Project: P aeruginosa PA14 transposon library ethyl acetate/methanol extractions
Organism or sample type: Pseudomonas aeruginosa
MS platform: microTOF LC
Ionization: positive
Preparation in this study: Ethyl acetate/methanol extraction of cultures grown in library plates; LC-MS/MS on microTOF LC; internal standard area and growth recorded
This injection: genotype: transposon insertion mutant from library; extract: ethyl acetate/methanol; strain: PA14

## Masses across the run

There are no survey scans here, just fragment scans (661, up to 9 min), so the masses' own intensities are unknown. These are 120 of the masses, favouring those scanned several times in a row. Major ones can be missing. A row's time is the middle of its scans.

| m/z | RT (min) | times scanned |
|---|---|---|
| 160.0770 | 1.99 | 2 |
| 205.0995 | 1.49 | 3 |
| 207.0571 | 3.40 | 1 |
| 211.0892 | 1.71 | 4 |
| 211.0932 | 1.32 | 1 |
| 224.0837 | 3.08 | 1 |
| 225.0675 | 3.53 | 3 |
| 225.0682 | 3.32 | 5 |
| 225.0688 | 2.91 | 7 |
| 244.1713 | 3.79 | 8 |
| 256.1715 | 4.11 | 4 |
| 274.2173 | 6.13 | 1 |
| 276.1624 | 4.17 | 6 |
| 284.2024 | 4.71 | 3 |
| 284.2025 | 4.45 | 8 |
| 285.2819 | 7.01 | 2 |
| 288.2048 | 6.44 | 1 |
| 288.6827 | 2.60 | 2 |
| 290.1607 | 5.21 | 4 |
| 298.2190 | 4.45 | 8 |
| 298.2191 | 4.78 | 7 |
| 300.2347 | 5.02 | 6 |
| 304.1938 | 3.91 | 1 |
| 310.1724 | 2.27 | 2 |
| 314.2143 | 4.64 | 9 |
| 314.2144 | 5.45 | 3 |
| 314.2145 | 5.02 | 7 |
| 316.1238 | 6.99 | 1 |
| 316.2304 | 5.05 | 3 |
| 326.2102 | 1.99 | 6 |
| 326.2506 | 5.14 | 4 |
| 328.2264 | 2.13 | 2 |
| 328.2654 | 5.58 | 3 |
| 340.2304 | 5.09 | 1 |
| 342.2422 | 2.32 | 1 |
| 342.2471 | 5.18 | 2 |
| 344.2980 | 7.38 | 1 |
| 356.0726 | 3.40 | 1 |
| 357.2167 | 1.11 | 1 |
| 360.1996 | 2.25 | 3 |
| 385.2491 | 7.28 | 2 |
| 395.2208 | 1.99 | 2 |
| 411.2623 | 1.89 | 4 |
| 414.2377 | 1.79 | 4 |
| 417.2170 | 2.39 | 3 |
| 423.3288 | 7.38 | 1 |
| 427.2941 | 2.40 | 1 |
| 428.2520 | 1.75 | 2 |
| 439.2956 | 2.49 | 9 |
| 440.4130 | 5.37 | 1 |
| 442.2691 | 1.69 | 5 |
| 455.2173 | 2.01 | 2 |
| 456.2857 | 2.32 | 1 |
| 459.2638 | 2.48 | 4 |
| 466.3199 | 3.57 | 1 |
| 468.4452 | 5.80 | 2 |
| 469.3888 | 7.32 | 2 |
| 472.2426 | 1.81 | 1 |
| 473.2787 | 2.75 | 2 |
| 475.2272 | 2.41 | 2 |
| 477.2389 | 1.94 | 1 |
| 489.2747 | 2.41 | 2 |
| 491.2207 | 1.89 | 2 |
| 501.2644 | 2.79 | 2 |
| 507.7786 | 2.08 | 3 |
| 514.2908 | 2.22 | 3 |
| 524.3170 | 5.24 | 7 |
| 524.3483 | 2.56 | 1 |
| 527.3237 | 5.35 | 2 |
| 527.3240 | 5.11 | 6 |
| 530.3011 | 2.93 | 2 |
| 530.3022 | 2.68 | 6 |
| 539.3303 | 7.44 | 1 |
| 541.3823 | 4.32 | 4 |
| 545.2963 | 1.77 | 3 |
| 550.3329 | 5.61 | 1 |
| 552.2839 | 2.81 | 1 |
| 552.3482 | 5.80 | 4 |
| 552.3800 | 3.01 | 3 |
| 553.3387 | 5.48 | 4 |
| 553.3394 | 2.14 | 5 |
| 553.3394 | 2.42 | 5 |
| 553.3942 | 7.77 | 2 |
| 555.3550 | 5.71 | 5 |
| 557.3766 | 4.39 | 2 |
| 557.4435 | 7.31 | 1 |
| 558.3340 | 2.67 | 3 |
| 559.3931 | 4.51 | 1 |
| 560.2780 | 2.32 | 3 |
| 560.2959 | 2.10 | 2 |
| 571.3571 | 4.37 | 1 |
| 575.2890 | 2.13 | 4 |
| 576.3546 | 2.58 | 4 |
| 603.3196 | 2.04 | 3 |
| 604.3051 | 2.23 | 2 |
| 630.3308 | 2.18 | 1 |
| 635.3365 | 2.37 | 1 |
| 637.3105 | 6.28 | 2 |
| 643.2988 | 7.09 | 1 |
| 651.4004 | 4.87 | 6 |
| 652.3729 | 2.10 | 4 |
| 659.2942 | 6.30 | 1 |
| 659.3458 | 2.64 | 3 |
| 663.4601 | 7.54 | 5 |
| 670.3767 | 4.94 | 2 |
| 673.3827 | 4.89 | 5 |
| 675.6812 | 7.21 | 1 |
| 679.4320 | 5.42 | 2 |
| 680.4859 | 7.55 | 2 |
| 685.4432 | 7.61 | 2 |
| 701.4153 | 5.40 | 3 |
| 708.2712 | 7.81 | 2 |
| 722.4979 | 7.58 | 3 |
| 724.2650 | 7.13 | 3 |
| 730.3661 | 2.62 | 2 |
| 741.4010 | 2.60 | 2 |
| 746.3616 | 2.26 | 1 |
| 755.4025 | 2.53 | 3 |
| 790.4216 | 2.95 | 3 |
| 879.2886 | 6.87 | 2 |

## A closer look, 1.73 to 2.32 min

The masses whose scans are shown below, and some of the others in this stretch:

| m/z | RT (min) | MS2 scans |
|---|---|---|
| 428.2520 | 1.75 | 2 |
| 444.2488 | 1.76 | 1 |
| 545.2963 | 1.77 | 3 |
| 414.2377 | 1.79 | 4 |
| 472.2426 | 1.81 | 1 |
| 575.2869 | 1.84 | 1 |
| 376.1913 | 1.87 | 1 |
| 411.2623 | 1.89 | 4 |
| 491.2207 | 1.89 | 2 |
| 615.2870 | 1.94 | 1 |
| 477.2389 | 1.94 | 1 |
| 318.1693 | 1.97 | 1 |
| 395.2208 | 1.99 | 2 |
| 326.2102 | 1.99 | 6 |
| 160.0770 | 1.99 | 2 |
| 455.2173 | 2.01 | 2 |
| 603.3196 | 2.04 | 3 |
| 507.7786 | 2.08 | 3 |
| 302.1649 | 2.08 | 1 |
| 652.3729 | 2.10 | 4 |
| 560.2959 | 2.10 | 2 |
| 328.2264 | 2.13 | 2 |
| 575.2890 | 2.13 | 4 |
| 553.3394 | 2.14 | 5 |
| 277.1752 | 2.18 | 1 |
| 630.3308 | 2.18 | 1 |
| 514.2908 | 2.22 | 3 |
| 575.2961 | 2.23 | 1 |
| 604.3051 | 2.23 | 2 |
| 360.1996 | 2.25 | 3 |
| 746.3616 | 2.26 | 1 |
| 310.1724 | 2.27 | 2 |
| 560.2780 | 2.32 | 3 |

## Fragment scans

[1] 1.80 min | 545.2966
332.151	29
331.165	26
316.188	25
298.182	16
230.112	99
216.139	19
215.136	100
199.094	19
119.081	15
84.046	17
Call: C23H41N6O9+; most likely C23H40N6O9 as [M+H]+. No structure assigned. This scan alone may not settle the call.
Peaks:
84.046: C4H6NO+
119.081: C4H11N2O2+
230.112: C9H16N3O4+
298.182: C19H24NO2+
331.165: C13H23N4O6+
Candidates for C23H40N6O9 [M+H]+, with the chance of each:
CC(C)C(NC(=O)C1CCCN1C(=O)C(NC(=O)C(CCC(N)=O)NC(=O)C(N)C(C)O)C(C)O)C(=O)O (in silico) (0.14)
none of these (0.86)

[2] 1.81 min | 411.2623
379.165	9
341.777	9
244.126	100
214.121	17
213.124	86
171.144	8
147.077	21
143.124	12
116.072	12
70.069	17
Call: Ion formula C20H35N4O5+; adduct and structure open. Likely class: Polypeptides.
Peaks:
116.072: C5H10NO2+
147.077: C5H11N2O3+
213.124: C10H17N2O3+ loss of C10H18N2O2

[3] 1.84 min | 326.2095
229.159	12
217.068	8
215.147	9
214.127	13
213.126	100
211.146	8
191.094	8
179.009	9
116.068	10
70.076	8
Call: C16H28N3O4+; most likely C16H27N3O4 as [M+H]+. No structure assigned. This scan alone may not settle the call.
Peaks:
211.146: C11H19N2O2+ loss of C5H9NO2
Candidates for C16H27N3O4 [M+H]+, with the chance of each:
Ile-Pro-Pro, CCC(C)C(N)C(=O)N1CCCC1C(=O)N1CCCC1C(=O)O (0.29)
Leu-Pro-Pro, CC(C)CC(N)C(=O)N1CCCC1C(=O)N1CCCC1C(=O)O (0.26)
none of these (0.45)

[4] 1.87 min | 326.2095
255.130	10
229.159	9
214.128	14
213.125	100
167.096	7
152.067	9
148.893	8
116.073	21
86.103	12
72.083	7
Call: Best ion formula, uncertain: C16H28N3O4+.
Peaks:
152.067: C3H10N3O4+ loss of C13H18
Candidates for C16H27N3O4 [M+H]+, with the chance of each:
Ile-Pro-Pro, CCC(C)C(N)C(=O)N1CCCC1C(=O)N1CCCC1C(=O)O (0.38)
Leu-Pro-Pro, CC(C)CC(N)C(=O)N1CCCC1C(=O)N1CCCC1C(=O)O (0.08)
none of these (0.54)

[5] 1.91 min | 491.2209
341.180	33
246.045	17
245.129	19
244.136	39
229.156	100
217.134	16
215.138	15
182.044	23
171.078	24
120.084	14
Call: C20H35N4O8S+; most likely C20H34N4O8S as [M+H]+. No structure assigned. Likely class: Polypeptides. This scan alone may not settle the call.
Peaks:
120.084: C5H14NS+
171.078: C7H11N2O3+
182.044: C8H8NO4+
215.138: C10H19N2O3+
244.136: C12H22NO2S+

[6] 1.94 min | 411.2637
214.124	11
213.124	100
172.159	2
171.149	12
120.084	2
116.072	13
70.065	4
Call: Likely CC(C)C(N)C(=O)NC(C(=O)N1CCCC1C(=O)N1CCCC1C(=O)O)C(C)C or a close isomer (C20H34N4O5, [M+H]+). Likely class: Polypeptides.
Peaks:
70.065: C4H8N+
116.072: C5H10NO2+
171.149: C9H19N2O+
213.124: C10H17N2O3+ loss of C10H18N2O2
214.124: C14H16NO+

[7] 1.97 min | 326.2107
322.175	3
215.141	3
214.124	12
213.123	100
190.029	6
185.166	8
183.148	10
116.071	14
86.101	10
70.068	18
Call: [M+H]+ of C16H27N3O4; a weak lead is Ile-Pro-Pro, CCC(C)C(N)C(=O)N1CCCC1C(=O)N1CCCC1C(=O)O or something close to it. Likely class: Polypeptides.
Peaks:
116.071: C5H10NO2+
183.148: C10H19N2O+ loss of C6H9NO3
185.166: C10H21N2O+ loss of C6H7NO3
213.123: C10H17N2O3+ loss of C6H11NO
Candidates for C16H27N3O4 [M+H]+, with the chance of each:
Ile-Pro-Pro, CCC(C)C(N)C(=O)N1CCCC1C(=O)N1CCCC1C(=O)O (0.32)
Leu-Pro-Pro, CC(C)CC(N)C(=O)N1CCCC1C(=O)N1CCCC1C(=O)O (0.26)
none of these (0.42)

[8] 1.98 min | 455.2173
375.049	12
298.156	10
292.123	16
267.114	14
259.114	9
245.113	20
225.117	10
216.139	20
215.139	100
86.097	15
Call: C20H31N4O8+; most likely C20H30N4O8 as [M+H]+. No structure assigned. This scan alone may not settle the call.
Peaks:
86.097: C5H12N+
215.139: C10H19N2O3+
216.139: C14H18NO+
225.117: C6H17N4O5+
245.113: C10H17N2O5+
298.156: C17H20N3O2+
Candidates for C20H30N4O8 [M+H]+, with the chance of each:
CC(C)C(NC(=O)C1CCCN1C(=O)C(CCC(=O)O)NC(=O)C1CCC(=O)N1)C(=O)O (in silico) (0.18)
none of these (0.82)

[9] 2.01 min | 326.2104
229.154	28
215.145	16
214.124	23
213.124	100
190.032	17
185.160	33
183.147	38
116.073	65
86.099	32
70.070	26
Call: Best ion formula, uncertain: C16H28N3O4+.

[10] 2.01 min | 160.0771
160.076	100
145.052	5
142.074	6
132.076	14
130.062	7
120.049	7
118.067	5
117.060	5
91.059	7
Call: Best ion formula, uncertain: C10H10NO+. This scan alone may not settle the call.

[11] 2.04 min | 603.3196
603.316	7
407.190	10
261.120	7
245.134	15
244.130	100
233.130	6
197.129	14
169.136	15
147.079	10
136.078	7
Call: Likely CC(C)C(N)C(=O)N1CCCC1C(=O)NC(Cc1ccc(O)cc1)C(=O)N1CCCC1C(=O)NC(CCC(N)=O)C(=O)O or a close isomer (C29H42N6O8, [M+H]+). Likely class: Polypeptides.
Peaks:
197.129: C10H17N2O2+
233.130: C13H17N2O2+
244.130: C10H18N3O4+
603.316: C29H43N6O8+ precursor

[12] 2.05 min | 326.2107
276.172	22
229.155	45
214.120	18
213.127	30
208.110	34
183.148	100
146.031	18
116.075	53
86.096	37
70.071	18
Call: Best ion formula, uncertain: C16H28N3O4+. This scan alone may not settle the call.
Peaks:
86.096: C5H12N+
183.148: C10H19N2O+ loss of C6H9NO3
213.127: C15H17O+
229.155: C11H21N2O3+ loss of C5H7NO
276.172: C15H22N3O2+
Candidates for C16H27N3O4 [M+H]+, with the chance of each:
Ile-Pro-Pro, CCC(C)C(N)C(=O)N1CCCC1C(=O)N1CCCC1C(=O)O (0.20)
Leu-Pro-Pro, CC(C)CC(N)C(=O)N1CCCC1C(=O)N1CCCC1C(=O)O (0.19)
none of these (0.61)

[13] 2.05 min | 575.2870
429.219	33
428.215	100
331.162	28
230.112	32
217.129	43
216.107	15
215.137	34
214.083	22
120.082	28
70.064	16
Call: Likely NC(=O)CCC(NC(=O)C1CCCN1C(=O)C1CCCN1C(=O)C(N)Cc1ccccc1)C(=O)NC(CO)C(=O)O or a close isomer (C27H38N6O8, [M+H]+). Likely class: Polypeptides. This scan alone may not settle the call.
Peaks:
70.064: C4H8N+
120.082: C8H10N+
214.083: C8H12N3O4+
216.107: C7H14N5O3+
217.129: C8H17N4O3+
230.112: C9H16N3O4+

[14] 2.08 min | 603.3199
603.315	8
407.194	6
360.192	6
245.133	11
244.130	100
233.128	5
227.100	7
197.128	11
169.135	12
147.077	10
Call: Likely CC(C)C(N)C(=O)N1CCCC1C(=O)NC(Cc1ccc(O)cc1)C(=O)N1CCCC1C(=O)NC(CCC(N)=O)C(=O)O or a close isomer (C29H42N6O8, [M+H]+). Likely class: Polypeptides.
Peaks:
147.077: C5H11N2O3+
169.135: C9H17N2O+
197.128: C10H17N2O2+
233.128: C13H17N2O2+
244.130: C10H18N3O4+
603.315: C29H43N6O8+ precursor

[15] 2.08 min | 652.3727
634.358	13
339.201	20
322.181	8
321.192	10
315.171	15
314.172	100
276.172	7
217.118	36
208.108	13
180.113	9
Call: C30H50N7O9+; most likely C30H49N7O9 as [M+H]+. No structure assigned. Likely class: Polypeptides.
Peaks:
180.113: C9H14N3O+
208.108: C10H14N3O2+
634.358: C30H48N7O8+ loss of H2O
Candidates for C30H49N7O9 [M+H]+, with the chance of each:
CC(C)CC(NC(=O)C1CCCN1C(=O)C(N)CCC(N)=O)C(=O)N1CCCC1C(=O)N1CCCC1C(=O)NC(C(=O)O)C(C)O (in silico) (0.13)
none of these (0.87)

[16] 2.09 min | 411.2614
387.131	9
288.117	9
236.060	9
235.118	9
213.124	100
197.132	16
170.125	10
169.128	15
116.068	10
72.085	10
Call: C20H35N4O5+; most likely C20H34N4O5 as [M+H]+. No structure assigned.
Peaks:
197.132: C15H17+
213.124: C10H17N2O3+ loss of C10H18N2O2
235.118: C11H15N4O2+ loss of C9H20O3
Candidates for C20H34N4O5 [M+H]+, with the chance of each:
CC(C)C(N)C(=O)NC(C(=O)N1CCCC1C(=O)N1CCCC1C(=O)O)C(C)C (0.38)
CC(C)C(N)C(=O)N1CCCC1C(=O)OC(=O)C1CCCN1C(=O)C(N)C(C)C (0.09)
none of these (0.53)

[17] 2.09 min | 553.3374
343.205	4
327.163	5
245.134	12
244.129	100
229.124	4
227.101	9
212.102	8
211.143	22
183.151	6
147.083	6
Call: [M+H]+ of C26H44N6O7; a weak lead is CC(C)CC(N)C(=O)N1CCCC1C(=O)NC(C(=O)N1CCCC1C(=O)NC(CCC(N)=O)C(=O)O)C(C)C or something close to it.
Peaks:
183.151: C10H19N2O+
211.143: C11H19N2O2+
212.102: C9H14N3O3+
244.129: C10H18N3O4+
Candidates for C26H44N6O7 [M+H]+, with the chance of each:
CC(C)CC(N)C(=O)N1CCCC1C(=O)NC(C(=O)N1CCCC1C(=O)NC(CCC(N)=O)C(=O)O)C(C)C (0.43)
CCC(C)C(N)C(=O)N1CCCC1C(=O)NC(C(=O)N1CCCC1C(=O)NC(CCC(N)=O)C(=O)O)C(C)C (in silico) (0.07)
none of these (0.50)

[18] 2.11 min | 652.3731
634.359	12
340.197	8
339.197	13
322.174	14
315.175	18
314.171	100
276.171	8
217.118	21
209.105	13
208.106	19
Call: C30H50N7O9+; most likely C30H49N7O9 as [M+H]+. No structure assigned. Likely class: Polypeptides.
Peaks:
276.171: C15H22N3O2+
634.359: C30H48N7O8+ loss of H2O
Candidates for C30H49N7O9 [M+H]+, with the chance of each:
CC(C)CC(NC(=O)C1CCCN1C(=O)C(N)CCC(N)=O)C(=O)N1CCCC1C(=O)N1CCCC1C(=O)NC(C(=O)O)C(C)O (in silico) (0.13)
none of these (0.87)

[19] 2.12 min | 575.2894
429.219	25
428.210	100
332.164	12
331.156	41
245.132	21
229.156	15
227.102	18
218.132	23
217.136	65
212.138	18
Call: [M+H]+ of C27H38N6O8; a weak lead is NC(=O)CCC(NC(=O)C1CCCN1C(=O)C1CCCN1C(=O)C(N)Cc1ccccc1)C(=O)NC(CO)C(=O)O or something close to it. This scan alone may not settle the call.
Peaks:
217.136: C13H17N2O+
245.132: C19H17+
429.219: C20H33N2O8+ loss of C7H6N4

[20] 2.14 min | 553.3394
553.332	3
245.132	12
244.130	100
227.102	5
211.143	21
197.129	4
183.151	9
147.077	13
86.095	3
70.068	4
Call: [M+H]+ of C26H44N6O7; a weak lead is CC(C)CC(N)C(=O)N1CCCC1C(=O)NC(C(=O)N1CCCC1C(=O)NC(CCC(N)=O)C(=O)O)C(C)C or something close to it.
Peaks:
147.077: C5H11N2O3+
183.151: C10H19N2O+
211.143: C11H19N2O2+
244.130: C10H18N3O4+
553.332: C26H45N6O7+ precursor

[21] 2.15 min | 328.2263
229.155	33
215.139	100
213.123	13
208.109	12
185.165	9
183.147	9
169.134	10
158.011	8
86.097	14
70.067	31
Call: [M+H]+ of C16H29N3O4; a weak lead is CCC(C)C(NC(=O)C1CCCN1C(=O)C(N)C(C)C)C(=O)O or something close to it.
Peaks:
70.067: C4H8N+
86.097: C5H12N+
169.134: C9H17N2O+ loss of C7H13NO3
183.147: C10H19N2O+ loss of C6H11NO3
185.165: C10H21N2O+ loss of C6H9NO3
213.123: C10H17N2O3+ loss of C6H13NO
215.139: C10H19N2O3+ loss of C6H11NO
229.155: C11H21N2O3+ loss of C5H9NO

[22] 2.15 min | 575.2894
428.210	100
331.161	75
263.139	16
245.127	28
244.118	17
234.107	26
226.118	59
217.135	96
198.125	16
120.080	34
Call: [M+H]+ of C27H38N6O8; a weak lead is NC(=O)CCC(NC(=O)C1CCCN1C(=O)C1CCCN1C(=O)C(N)Cc1ccccc1)C(=O)NC(CO)C(=O)O or something close to it. This scan alone may not settle the call.
Peaks:
120.080: C8H10N+
198.125: C9H16N3O2+
217.135: C13H17N2O+
226.118: C10H16N3O3+
234.107: C8H16N3O5+
263.139: C14H19N2O3+

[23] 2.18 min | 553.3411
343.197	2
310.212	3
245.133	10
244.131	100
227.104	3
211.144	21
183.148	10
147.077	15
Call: [M+H]+ of C26H44N6O7; a weak lead is CC(C)CC(N)C(=O)N1CCCC1C(=O)NC(C(=O)N1CCCC1C(=O)NC(CCC(N)=O)C(=O)O)C(C)C or something close to it.
Peaks:
147.077: C5H11N2O3+
183.148: C10H19N2O+
211.144: C11H19N2O2+

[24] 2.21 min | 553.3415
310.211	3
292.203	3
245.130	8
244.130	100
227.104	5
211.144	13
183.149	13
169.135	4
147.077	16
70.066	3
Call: Best ion formula, uncertain: C26H45N6O7+. This scan alone may not settle the call.
Peaks:
147.077: C5H11N2O3+
169.135: C9H17N2O+
183.149: C10H19N2O+
211.144: C11H19N2O2+
244.130: C10H18N3O4+

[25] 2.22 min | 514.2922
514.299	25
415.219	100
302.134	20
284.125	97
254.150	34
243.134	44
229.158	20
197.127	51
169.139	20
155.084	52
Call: C23H40N5O8+; most likely C23H39N5O8 as [M+H]+. No structure assigned. This scan alone may not settle the call.
Peaks:
155.084: C12H11+
197.127: C10H17N2O2+
229.158: C16H21O+
243.134: C11H19N2O4+
254.150: C12H20N3O3+
284.125: C12H18N3O5+
302.134: C12H20N3O6+
415.219: C18H31N4O7+ loss of C5H9NO

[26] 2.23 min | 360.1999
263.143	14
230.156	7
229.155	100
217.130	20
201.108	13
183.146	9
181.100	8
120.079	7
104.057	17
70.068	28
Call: Best ion formula, uncertain: C16H30N3O4S+. This scan alone may not settle the call.
Peaks:
229.155: C11H21N2O3+ loss of C5H9NOS
263.143: C11H23N2O3S+ loss of C5H7NO
Candidates for C16H29N3O4S [M+H]+, with the chance of each:
Met-Pro-Ile, CCC(C)C(NC(=O)C1CCCN1C(=O)C(N)CCSC)C(=O)O (0.12)
CSCCC(N)C(=O)N1CCC(C(=O)NC(C(=O)O)C(C)C)CC1 (0.08)
Met-Pro-Leu, CSCCC(N)C(=O)N1CCCC1C(=O)NC(CC(C)C)C(=O)O (0.06)
none of these (0.74)

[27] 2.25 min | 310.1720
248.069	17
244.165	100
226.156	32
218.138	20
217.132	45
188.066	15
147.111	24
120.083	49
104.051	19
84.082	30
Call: Best ion formula, uncertain: C19H21FN3+. This scan alone may not settle the call. Much of the strong signal is not assigned to this ion.

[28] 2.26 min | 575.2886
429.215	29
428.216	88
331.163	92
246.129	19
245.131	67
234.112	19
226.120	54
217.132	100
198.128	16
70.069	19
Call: [M+H]+ of C27H38N6O8; a weak lead is NC(=O)CCC(NC(=O)C1CCCN1C(=O)C1CCCN1C(=O)C(N)Cc1ccccc1)C(=O)NC(CO)C(=O)O or something close to it. This scan alone may not settle the call.
Peaks:
198.128: C14H16N+
234.112: C13H16NO3+
246.129: C18H16N+
429.215: C22H29N4O5+ loss of C5H10N2O3

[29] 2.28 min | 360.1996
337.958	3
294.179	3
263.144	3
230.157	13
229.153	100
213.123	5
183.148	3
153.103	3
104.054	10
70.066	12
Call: Best ion formula, uncertain: C16H30N3O4S+. This scan alone may not settle the call.
Peaks:
70.066: C4H8N+
104.054: C4H10NS+
213.123: C10H17N2O3+ loss of C6H13NOS
229.153: C11H21N2O3+ loss of C5H9NOS
Candidates for C16H29N3O4S [M+H]+, with the chance of each:
Met-Pro-Ile, CCC(C)C(NC(=O)C1CCCN1C(=O)C(N)CCSC)C(=O)O (0.19)
CSCCC(N)C(=O)N1CCC(C(=O)NC(C(=O)O)C(C)C)CC1 (0.12)
Met-Pro-Leu, CSCCC(N)C(=O)N1CCCC1C(=O)NC(CC(C)C)C(=O)O (0.03)
none of these (0.66)

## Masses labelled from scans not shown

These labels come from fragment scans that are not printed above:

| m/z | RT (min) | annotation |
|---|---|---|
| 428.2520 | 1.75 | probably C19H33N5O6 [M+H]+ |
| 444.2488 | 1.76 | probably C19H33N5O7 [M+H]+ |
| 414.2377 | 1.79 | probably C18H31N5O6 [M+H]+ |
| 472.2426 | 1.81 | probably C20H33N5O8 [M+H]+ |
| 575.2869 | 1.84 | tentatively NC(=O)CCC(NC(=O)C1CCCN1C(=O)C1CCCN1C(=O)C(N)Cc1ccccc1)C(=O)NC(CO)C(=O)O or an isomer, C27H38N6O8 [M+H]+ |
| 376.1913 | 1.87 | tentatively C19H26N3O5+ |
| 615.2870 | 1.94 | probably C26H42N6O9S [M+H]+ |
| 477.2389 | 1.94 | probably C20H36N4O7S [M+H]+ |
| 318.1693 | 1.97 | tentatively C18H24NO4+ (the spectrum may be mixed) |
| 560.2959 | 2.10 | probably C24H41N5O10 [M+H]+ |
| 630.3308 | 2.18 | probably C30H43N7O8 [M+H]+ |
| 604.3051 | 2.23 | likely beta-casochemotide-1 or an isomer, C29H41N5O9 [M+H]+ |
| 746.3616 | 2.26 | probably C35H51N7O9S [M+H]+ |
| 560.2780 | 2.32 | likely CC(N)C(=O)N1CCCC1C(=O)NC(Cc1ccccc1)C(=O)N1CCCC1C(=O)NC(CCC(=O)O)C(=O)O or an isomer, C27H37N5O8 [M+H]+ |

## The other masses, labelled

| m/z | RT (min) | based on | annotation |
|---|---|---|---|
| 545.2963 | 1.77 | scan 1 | probably C23H40N6O9 [M+H]+ |
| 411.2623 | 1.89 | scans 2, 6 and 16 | likely CC(C)C(N)C(=O)NC(C(=O)N1CCCC1C(=O)N1CCCC1C(=O)O)C(C)C or an isomer, C20H34N4O5 [M+H]+ |
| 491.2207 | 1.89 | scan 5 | probably C20H34N4O8S [M+H]+ |
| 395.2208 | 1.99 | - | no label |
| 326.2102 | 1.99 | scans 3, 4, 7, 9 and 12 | tentatively Ile-Pro-Pro or an isomer, C16H27N3O4 [M+H]+ |
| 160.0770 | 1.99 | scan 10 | tentatively C10H10NO+ |
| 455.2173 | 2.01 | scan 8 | probably C20H30N4O8 [M+H]+ |
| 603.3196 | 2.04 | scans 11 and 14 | likely CC(C)C(N)C(=O)N1CCCC1C(=O)NC(Cc1ccc(O)cc1)C(=O)N1CCCC1C(=O)NC(CCC(N)=O)C(=O)O or an isomer, C29H42N6O8 [M+H]+ |
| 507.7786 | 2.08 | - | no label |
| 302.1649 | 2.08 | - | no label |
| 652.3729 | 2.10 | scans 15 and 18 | probably C30H49N7O9 [M+H]+ |
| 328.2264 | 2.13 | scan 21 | tentatively CCC(C)C(NC(=O)C1CCCN1C(=O)C(N)C(C)C)C(=O)O or an isomer, C16H29N3O4 [M+H]+ |
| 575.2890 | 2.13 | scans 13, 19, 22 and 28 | likely NC(=O)CCC(NC(=O)C1CCCN1C(=O)C1CCCN1C(=O)C(N)Cc1ccccc1)C(=O)NC(CO)C(=O)O or an isomer, C27H38N6O8 [M+H]+ |
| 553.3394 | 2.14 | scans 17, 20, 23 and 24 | tentatively CC(C)CC(N)C(=O)N1CCCC1C(=O)NC(C(=O)N1CCCC1C(=O)NC(CCC(N)=O)C(=O)O)C(C)C or an isomer, C26H44N6O7 [M+H]+ |
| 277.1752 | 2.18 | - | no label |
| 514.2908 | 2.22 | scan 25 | probably C23H39N5O8 [M+H]+ |
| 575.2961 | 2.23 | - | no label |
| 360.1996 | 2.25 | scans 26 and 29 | tentatively C16H30N3O4S+ |
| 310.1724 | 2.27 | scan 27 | tentatively C19H21FN3+ (the spectrum may be mixed) |